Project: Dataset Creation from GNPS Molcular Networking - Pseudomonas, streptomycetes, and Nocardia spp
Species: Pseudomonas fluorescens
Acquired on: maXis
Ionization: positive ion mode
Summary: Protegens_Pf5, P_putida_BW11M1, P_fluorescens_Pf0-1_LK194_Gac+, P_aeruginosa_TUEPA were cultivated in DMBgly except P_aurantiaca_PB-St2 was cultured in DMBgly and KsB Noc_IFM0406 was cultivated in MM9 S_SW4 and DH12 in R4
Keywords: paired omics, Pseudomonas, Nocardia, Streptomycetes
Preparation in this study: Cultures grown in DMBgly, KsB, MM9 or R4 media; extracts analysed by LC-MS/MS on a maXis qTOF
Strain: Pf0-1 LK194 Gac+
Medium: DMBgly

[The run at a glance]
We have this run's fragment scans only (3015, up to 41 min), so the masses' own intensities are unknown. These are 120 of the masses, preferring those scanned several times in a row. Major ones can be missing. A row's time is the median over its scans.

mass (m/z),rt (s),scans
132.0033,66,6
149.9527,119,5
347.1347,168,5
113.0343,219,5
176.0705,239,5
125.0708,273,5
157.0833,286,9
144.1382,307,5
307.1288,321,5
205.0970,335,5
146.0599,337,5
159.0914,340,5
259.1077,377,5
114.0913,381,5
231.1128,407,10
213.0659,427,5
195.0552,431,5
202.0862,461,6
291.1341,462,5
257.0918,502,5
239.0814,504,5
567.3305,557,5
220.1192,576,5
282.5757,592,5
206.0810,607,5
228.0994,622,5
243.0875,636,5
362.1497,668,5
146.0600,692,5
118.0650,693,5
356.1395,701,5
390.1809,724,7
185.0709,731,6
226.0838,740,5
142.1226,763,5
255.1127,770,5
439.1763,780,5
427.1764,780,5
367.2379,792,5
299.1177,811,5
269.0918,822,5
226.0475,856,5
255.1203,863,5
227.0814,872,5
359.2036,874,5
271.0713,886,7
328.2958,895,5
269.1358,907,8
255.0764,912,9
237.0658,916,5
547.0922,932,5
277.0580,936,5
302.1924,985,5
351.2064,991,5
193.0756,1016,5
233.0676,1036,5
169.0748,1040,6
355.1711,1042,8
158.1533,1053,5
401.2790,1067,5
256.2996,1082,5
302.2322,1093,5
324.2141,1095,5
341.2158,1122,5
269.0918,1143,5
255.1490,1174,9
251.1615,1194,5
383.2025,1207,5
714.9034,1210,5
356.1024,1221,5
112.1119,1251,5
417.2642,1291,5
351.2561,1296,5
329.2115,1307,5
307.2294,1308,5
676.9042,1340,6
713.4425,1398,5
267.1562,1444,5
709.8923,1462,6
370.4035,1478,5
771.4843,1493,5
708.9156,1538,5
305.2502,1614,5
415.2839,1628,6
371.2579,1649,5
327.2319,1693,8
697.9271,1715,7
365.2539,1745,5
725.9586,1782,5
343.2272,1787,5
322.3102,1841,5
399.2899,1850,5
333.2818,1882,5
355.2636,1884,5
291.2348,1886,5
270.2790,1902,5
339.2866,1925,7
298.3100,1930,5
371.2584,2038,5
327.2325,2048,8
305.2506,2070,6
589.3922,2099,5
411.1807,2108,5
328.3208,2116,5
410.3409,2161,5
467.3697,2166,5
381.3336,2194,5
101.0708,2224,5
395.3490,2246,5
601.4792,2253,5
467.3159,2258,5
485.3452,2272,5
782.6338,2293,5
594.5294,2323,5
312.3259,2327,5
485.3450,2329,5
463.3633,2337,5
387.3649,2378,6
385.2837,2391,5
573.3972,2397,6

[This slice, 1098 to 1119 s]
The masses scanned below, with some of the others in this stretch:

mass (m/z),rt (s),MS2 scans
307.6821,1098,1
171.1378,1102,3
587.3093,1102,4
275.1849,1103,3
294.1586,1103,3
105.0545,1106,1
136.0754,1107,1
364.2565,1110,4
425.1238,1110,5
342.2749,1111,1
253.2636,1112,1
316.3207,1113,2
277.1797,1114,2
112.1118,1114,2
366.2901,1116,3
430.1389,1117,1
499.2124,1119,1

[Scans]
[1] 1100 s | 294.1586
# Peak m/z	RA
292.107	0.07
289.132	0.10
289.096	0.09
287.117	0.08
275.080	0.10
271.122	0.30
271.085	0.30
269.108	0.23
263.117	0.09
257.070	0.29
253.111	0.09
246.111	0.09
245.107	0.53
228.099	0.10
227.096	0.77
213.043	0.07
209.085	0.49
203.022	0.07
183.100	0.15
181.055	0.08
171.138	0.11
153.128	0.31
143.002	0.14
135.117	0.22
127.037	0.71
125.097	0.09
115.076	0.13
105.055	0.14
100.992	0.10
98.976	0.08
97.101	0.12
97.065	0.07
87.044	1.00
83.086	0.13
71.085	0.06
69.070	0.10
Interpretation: Reads as metal adduct ion. Confidence 0.60.

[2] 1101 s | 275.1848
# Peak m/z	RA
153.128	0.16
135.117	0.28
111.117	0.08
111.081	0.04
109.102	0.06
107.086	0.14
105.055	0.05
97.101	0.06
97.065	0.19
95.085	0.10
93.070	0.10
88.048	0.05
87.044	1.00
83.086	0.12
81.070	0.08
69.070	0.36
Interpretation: Likely formula C14H26O5 ([M+H]+, ion C14H27O5+). Confidence 0.98.
Annotated peaks: m/z 153.128 C10H17O+ | m/z 135.117 C10H15+ | m/z 111.117 C8H15+ | m/z 111.081 C7H11O+ | m/z 109.102 C8H13+ | m/z 107.086 C8H11+ | m/z 105.055 C4H9O3+ | m/z 97.101 C7H13+ | m/z 97.065 C6H9O+ | m/z 95.085 C7H11+ | m/z 93.070 C7H9+ | m/z 87.044 C4H7O2+ | m/z 83.086 C6H11+ | m/z 81.070 C6H9+ | m/z 69.070 C5H9+

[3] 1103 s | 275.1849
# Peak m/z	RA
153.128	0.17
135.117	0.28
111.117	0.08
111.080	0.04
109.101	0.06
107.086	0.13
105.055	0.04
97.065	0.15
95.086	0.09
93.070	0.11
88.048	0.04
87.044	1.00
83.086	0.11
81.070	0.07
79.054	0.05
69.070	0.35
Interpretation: Likely formula C14H26O5 ([M+H]+, ion C14H27O5+). Confidence 0.98.
Annotated peaks: m/z 153.128 C10H17O+ | m/z 135.117 C10H15+ | m/z 111.117 C8H15+ | m/z 111.080 C7H11O+ | m/z 109.101 C8H13+ | m/z 107.086 C8H11+ | m/z 105.055 C4H9O3+ | m/z 97.065 C6H9O+ | m/z 95.086 C7H11+ | m/z 93.070 C7H9+ | m/z 87.044 C4H7O2+ | m/z 83.086 C6H11+ | m/z 81.070 C6H9+ | m/z 79.054 C6H7+ | m/z 69.070 C5H9+

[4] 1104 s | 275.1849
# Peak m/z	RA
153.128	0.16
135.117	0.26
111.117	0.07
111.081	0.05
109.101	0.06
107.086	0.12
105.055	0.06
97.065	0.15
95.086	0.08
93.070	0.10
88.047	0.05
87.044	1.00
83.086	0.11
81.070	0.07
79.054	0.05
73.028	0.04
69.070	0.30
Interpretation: Likely formula C14H26O5 ([M+H]+, ion C14H27O5+). Confidence 0.98.
Annotated peaks: m/z 153.128 C10H17O+ | m/z 135.117 C10H15+ | m/z 111.117 C8H15+ | m/z 111.081 C7H11O+ | m/z 109.101 C8H13+ | m/z 107.086 C8H11+ | m/z 105.055 C4H9O3+ | m/z 97.065 C6H9O+ | m/z 95.086 C7H11+ | m/z 93.070 C7H9+ | m/z 87.044 C4H7O2+ | m/z 83.086 C6H11+ | m/z 81.070 C6H9+ | m/z 79.054 C6H7+ | m/z 73.028 C3H5O2+ | m/z 69.070 C5H9+

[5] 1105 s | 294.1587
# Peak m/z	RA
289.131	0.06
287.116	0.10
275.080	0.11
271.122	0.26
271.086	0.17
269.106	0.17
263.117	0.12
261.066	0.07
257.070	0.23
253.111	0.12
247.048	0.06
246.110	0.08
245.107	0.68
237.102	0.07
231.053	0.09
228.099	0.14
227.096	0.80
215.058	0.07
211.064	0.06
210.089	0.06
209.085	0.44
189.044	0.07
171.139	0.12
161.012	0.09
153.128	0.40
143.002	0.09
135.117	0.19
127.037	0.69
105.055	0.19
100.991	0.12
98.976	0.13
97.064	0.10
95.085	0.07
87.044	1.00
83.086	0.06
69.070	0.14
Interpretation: Reads as metal adduct ion. Confidence 0.60.

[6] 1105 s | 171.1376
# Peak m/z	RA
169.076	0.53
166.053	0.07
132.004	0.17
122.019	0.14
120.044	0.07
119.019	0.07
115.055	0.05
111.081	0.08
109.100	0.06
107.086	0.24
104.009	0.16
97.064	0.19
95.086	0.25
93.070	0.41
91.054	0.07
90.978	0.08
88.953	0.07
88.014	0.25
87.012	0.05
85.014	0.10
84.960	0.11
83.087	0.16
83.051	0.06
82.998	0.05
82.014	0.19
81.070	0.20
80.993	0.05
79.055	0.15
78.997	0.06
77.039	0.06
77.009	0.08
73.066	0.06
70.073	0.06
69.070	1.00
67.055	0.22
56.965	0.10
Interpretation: Composition C10H19O2+; not identified further. This scan alone may not settle the call. Confidence 0.98.
Annotated peaks: m/z 111.081 C7H11O+ (loss of C3H8O) | m/z 107.086 C8H11+ | m/z 97.064 C6H9O+ (loss of C4H10O) | m/z 95.086 C7H11+ (loss of C3H8O2) | m/z 93.070 C7H9+ | m/z 91.054 C7H7+ | m/z 81.070 C6H9+ (loss of C4H10O2) | m/z 79.055 C6H7+ | m/z 77.039 C6H5+ | m/z 73.066 C4H9O+ (loss of C6H10O) | m/z 69.070 C5H9+ | m/z 67.055 C5H7+
Structure candidates for C10H18O2 [M+H]+, most likely first: delta-Decalactone, CCCCCC1CCCC(=O)O1 (9%) | C=CC1(C)CCC(C(C)(C)O)O1 (3%) | 3-pentyloxan-2-one, CCCCCC1CCCOC1=O (3%) | something else (85%)

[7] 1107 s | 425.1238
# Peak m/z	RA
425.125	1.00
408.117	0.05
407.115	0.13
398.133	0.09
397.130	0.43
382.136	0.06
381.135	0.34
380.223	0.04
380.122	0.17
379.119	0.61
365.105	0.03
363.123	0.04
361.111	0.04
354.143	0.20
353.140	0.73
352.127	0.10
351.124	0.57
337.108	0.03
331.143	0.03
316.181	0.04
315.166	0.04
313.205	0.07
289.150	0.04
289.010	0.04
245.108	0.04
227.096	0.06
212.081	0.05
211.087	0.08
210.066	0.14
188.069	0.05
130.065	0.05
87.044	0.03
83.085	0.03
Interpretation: Likely formula C24H16N4O4 ([M+H]+, ion C24H17N4O4+). Confidence 0.85.
Annotated peaks: m/z 425.125 C24H17N4O4+ (precursor) | m/z 407.115 C24H15N4O3+ (loss of H2O) | m/z 397.130 C23H17N4O3+ (loss of CO) | m/z 381.135 C23H17N4O2+ (loss of CO2) | m/z 379.119 C23H15N4O2+ (loss of CH2O2) | m/z 365.105 C22H13N4O2+ (loss of C2H4O2) | m/z 363.123 C23H15N4O+ (loss of CH2O3) | m/z 353.140 C22H17N4O+ (loss of C2O3) | m/z 351.124 C22H15N4O+ (loss of C2H2O3) | m/z 337.108 C21H13N4O+ (loss of C3H4O3) | m/z 245.108 C17H13N2+ | m/z 211.087 C13H11N2O+ | m/z 210.066 C12H8N3O+ | m/z 130.065 C9H8N+ | m/z 87.044 C4H7O2+

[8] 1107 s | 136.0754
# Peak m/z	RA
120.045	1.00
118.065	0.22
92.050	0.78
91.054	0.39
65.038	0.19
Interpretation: Composition C8H10NO+; not identified further. Confidence 1.00.
Annotated peaks: m/z 120.045 C7H6NO+ (loss of CH4) | m/z 118.065 C8H8N+ (loss of H2O) | m/z 92.050 C6H6N+ (loss of C2H4O) | m/z 91.054 C7H7+ (loss of CH3NO) | m/z 65.038 C5H5+ (loss of C3H5NO)

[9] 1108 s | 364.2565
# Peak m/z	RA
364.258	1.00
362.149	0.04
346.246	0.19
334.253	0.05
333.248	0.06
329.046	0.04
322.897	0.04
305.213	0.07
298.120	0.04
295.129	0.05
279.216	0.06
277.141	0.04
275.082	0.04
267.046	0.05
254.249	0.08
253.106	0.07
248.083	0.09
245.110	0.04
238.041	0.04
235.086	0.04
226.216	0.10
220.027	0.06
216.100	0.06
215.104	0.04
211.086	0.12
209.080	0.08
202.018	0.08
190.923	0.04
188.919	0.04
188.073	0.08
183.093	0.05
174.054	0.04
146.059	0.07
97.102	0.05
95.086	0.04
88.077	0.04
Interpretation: Precursor loses H2O to 346.246. By mass alone: 97.102 C7H13+, 95.086 C7H11+, 88.077 C4H10NO+.

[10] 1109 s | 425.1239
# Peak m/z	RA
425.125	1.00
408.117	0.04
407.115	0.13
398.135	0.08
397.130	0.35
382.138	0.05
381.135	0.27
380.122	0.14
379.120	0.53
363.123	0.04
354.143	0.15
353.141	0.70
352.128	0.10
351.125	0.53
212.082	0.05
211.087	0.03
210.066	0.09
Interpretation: Likely formula C24H16N4O4 ([M+H]+, ion C24H17N4O4+). Confidence 0.85.
Annotated peaks: m/z 425.125 C24H17N4O4+ (precursor) | m/z 407.115 C24H15N4O3+ (loss of H2O) | m/z 397.130 C23H17N4O3+ (loss of CO) | m/z 381.135 C23H17N4O2+ (loss of CO2) | m/z 379.120 C23H15N4O2+ (loss of CH2O2) | m/z 353.141 C22H17N4O+ (loss of C2O3) | m/z 351.125 C22H15N4O+ (loss of C2H2O3) | m/z 212.082 C12H10N3O+ | m/z 211.087 C13H11N2O+ | m/z 210.066 C12H8N3O+

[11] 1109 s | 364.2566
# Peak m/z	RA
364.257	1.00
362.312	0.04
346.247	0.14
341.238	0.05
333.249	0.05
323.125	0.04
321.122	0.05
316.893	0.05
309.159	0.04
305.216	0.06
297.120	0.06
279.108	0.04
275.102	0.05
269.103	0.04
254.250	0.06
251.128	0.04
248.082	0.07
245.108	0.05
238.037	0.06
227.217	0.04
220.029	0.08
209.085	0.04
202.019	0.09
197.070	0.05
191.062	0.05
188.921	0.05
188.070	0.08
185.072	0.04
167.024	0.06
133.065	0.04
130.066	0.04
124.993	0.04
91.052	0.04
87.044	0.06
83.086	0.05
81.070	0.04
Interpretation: Precursor loses H2O to 346.247. By mass alone: 87.044 C4H7O2+, 83.086 C6H11+, 81.070 C6H9+.

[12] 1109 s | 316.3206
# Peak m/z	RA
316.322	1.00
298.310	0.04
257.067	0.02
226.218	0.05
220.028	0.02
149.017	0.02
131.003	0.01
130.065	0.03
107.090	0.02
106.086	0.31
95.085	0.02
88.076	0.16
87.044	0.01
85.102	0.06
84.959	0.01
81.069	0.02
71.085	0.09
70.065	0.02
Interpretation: Likely formula C19H41NO2 ([M+H]+, ion C19H42NO2+). Confidence 0.85.
Annotated peaks: m/z 316.322 C19H42NO2+ (precursor) | m/z 298.310 C19H40NO+ (loss of H2O) | m/z 106.086 C4H12NO2+ | m/z 95.085 C7H11+ | m/z 88.076 C4H10NO+ | m/z 87.044 C4H7O2+ | m/z 85.102 C6H13+ | m/z 81.069 C6H9+ | m/z 71.085 C5H11+ | m/z 70.065 C4H8N+
Structure candidates, most likely first: 2-[2-hydroxyethyl(pentadecyl)amino]ethanol, CCCCCCCCCCCCCCCN(CCO)CCO as [M+H]+ (35%) | FA 19:0, CCCCCCCCCCCCCCCCCCC(=O)O as [M+NH4]+ (16%) | Methyl stearate, CCCCCCCCCCCCCCCCCC(=O)OC as [M+NH4]+ (11%) | something else (38%)

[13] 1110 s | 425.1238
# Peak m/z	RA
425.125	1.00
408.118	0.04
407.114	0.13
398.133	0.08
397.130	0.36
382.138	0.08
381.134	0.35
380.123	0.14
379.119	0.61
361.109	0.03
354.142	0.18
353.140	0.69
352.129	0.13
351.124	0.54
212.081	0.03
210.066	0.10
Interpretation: Likely formula C24H16N4O4 ([M+H]+, ion C24H17N4O4+). Confidence 0.85.
Annotated peaks: m/z 425.125 C24H17N4O4+ (precursor) | m/z 407.114 C24H15N4O3+ (loss of H2O) | m/z 397.130 C23H17N4O3+ (loss of CO) | m/z 381.134 C23H17N4O2+ (loss of CO2) | m/z 379.119 C23H15N4O2+ (loss of CH2O2) | m/z 361.109 C23H13N4O+ (loss of CH2O2 + H2O) | m/z 353.140 C22H17N4O+ (loss of C2O3) | m/z 351.124 C22H15N4O+ (loss of C2H2O3) | m/z 210.066 C12H8N3O+

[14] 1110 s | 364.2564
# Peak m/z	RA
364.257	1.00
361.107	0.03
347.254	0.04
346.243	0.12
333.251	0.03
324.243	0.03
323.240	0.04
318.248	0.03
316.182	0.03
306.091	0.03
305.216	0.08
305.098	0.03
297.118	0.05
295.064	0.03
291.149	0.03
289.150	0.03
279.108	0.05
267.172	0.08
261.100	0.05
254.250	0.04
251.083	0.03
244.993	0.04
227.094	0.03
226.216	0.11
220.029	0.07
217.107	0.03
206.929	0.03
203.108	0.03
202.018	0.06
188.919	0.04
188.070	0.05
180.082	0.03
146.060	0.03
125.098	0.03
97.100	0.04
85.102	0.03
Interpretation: By mass alone: 85.102 C6H13+.

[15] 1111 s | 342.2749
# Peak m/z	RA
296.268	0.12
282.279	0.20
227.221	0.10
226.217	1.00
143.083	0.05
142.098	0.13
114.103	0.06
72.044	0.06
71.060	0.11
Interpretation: Ion C18H36N3O3+; neutral C18H35N3O3, RDBE 3; structure open.
Annotated peaks: m/z 226.217 C14H28NO+ | m/z 143.083 C6H11N2O2+ | m/z 142.098 C6H12N3O+ | m/z 114.103 C5H12N3+ | m/z 72.044 C3H6NO+ | m/z 71.060 C3H7N2+

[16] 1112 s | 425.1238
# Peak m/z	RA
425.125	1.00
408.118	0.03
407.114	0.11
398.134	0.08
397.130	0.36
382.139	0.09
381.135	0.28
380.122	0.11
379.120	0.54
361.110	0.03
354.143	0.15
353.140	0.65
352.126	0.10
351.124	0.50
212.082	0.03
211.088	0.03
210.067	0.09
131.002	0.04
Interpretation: Likely formula C24H16N4O4 ([M+H]+, ion C24H17N4O4+). Confidence 0.85.
Annotated peaks: m/z 425.125 C24H17N4O4+ (precursor) | m/z 407.114 C24H15N4O3+ (loss of H2O) | m/z 397.130 C23H17N4O3+ (loss of CO) | m/z 381.135 C23H17N4O2+ (loss of CO2) | m/z 379.120 C23H15N4O2+ (loss of CH2O2) | m/z 361.110 C23H13N4O+ (loss of CH2O2 + H2O) | m/z 353.140 C22H17N4O+ (loss of C2O3) | m/z 351.124 C22H15N4O+ (loss of C2H2O3) | m/z 212.082 C12H10N3O+ | m/z 211.088 C13H11N2O+ | m/z 210.067 C12H8N3O+

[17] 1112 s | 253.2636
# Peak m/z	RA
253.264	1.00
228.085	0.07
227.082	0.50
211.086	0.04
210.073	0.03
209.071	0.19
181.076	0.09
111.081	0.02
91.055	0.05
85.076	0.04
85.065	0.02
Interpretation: By mass alone: 85.076 C4H9N2+.

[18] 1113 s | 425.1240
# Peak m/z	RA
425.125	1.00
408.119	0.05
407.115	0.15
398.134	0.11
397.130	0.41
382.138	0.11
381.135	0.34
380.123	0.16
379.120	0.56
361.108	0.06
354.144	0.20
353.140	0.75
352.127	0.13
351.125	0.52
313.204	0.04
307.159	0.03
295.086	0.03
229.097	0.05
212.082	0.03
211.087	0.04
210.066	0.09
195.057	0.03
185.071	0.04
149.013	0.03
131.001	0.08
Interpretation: Likely formula C24H16N4O4 ([M+H]+, ion C24H17N4O4+). Confidence 0.85.
Annotated peaks: m/z 425.125 C24H17N4O4+ (precursor) | m/z 407.115 C24H15N4O3+ (loss of H2O) | m/z 397.130 C23H17N4O3+ (loss of CO) | m/z 381.135 C23H17N4O2+ (loss of CO2) | m/z 379.120 C23H15N4O2+ (loss of CH2O2) | m/z 361.108 C23H13N4O+ (loss of CH2O2 + H2O) | m/z 353.140 C22H17N4O+ (loss of C2O3) | m/z 351.125 C22H15N4O+ (loss of C2H2O3) | m/z 295.086 C20H11N2O+ | m/z 212.082 C12H10N3O+ | m/z 211.087 C13H11N2O+ | m/z 210.066 C12H8N3O+ | m/z 185.071 C11H9N2O+

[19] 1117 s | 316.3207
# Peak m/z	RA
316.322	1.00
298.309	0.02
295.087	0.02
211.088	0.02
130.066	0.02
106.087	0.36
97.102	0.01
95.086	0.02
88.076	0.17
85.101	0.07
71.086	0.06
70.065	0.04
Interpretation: Composition C19H42NO2+; not identified further. Confidence 1.00.
Annotated peaks: m/z 316.322 C19H42NO2+ (precursor) | m/z 97.102 C7H13+ | m/z 95.086 C7H11+ | m/z 85.101 C6H13+ | m/z 71.086 C5H11+

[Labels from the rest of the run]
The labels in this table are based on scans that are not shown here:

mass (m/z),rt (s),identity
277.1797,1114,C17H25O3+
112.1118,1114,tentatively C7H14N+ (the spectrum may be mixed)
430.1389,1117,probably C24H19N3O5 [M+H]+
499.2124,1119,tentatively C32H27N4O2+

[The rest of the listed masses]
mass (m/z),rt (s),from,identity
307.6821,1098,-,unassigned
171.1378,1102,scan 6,probably C10H19O2+
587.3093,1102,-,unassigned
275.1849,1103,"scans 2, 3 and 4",probably C14H26O5 [M+H]+
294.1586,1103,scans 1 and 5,probably a metal adduct ion
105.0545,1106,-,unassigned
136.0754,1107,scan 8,C8H10NO+
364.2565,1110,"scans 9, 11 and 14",unassigned
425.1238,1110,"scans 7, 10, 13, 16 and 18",probably C24H16N4O4 [M+H]+
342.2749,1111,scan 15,C18H36N3O3+
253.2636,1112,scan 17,unassigned
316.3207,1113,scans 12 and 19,probably C19H41NO2 [M+H]+
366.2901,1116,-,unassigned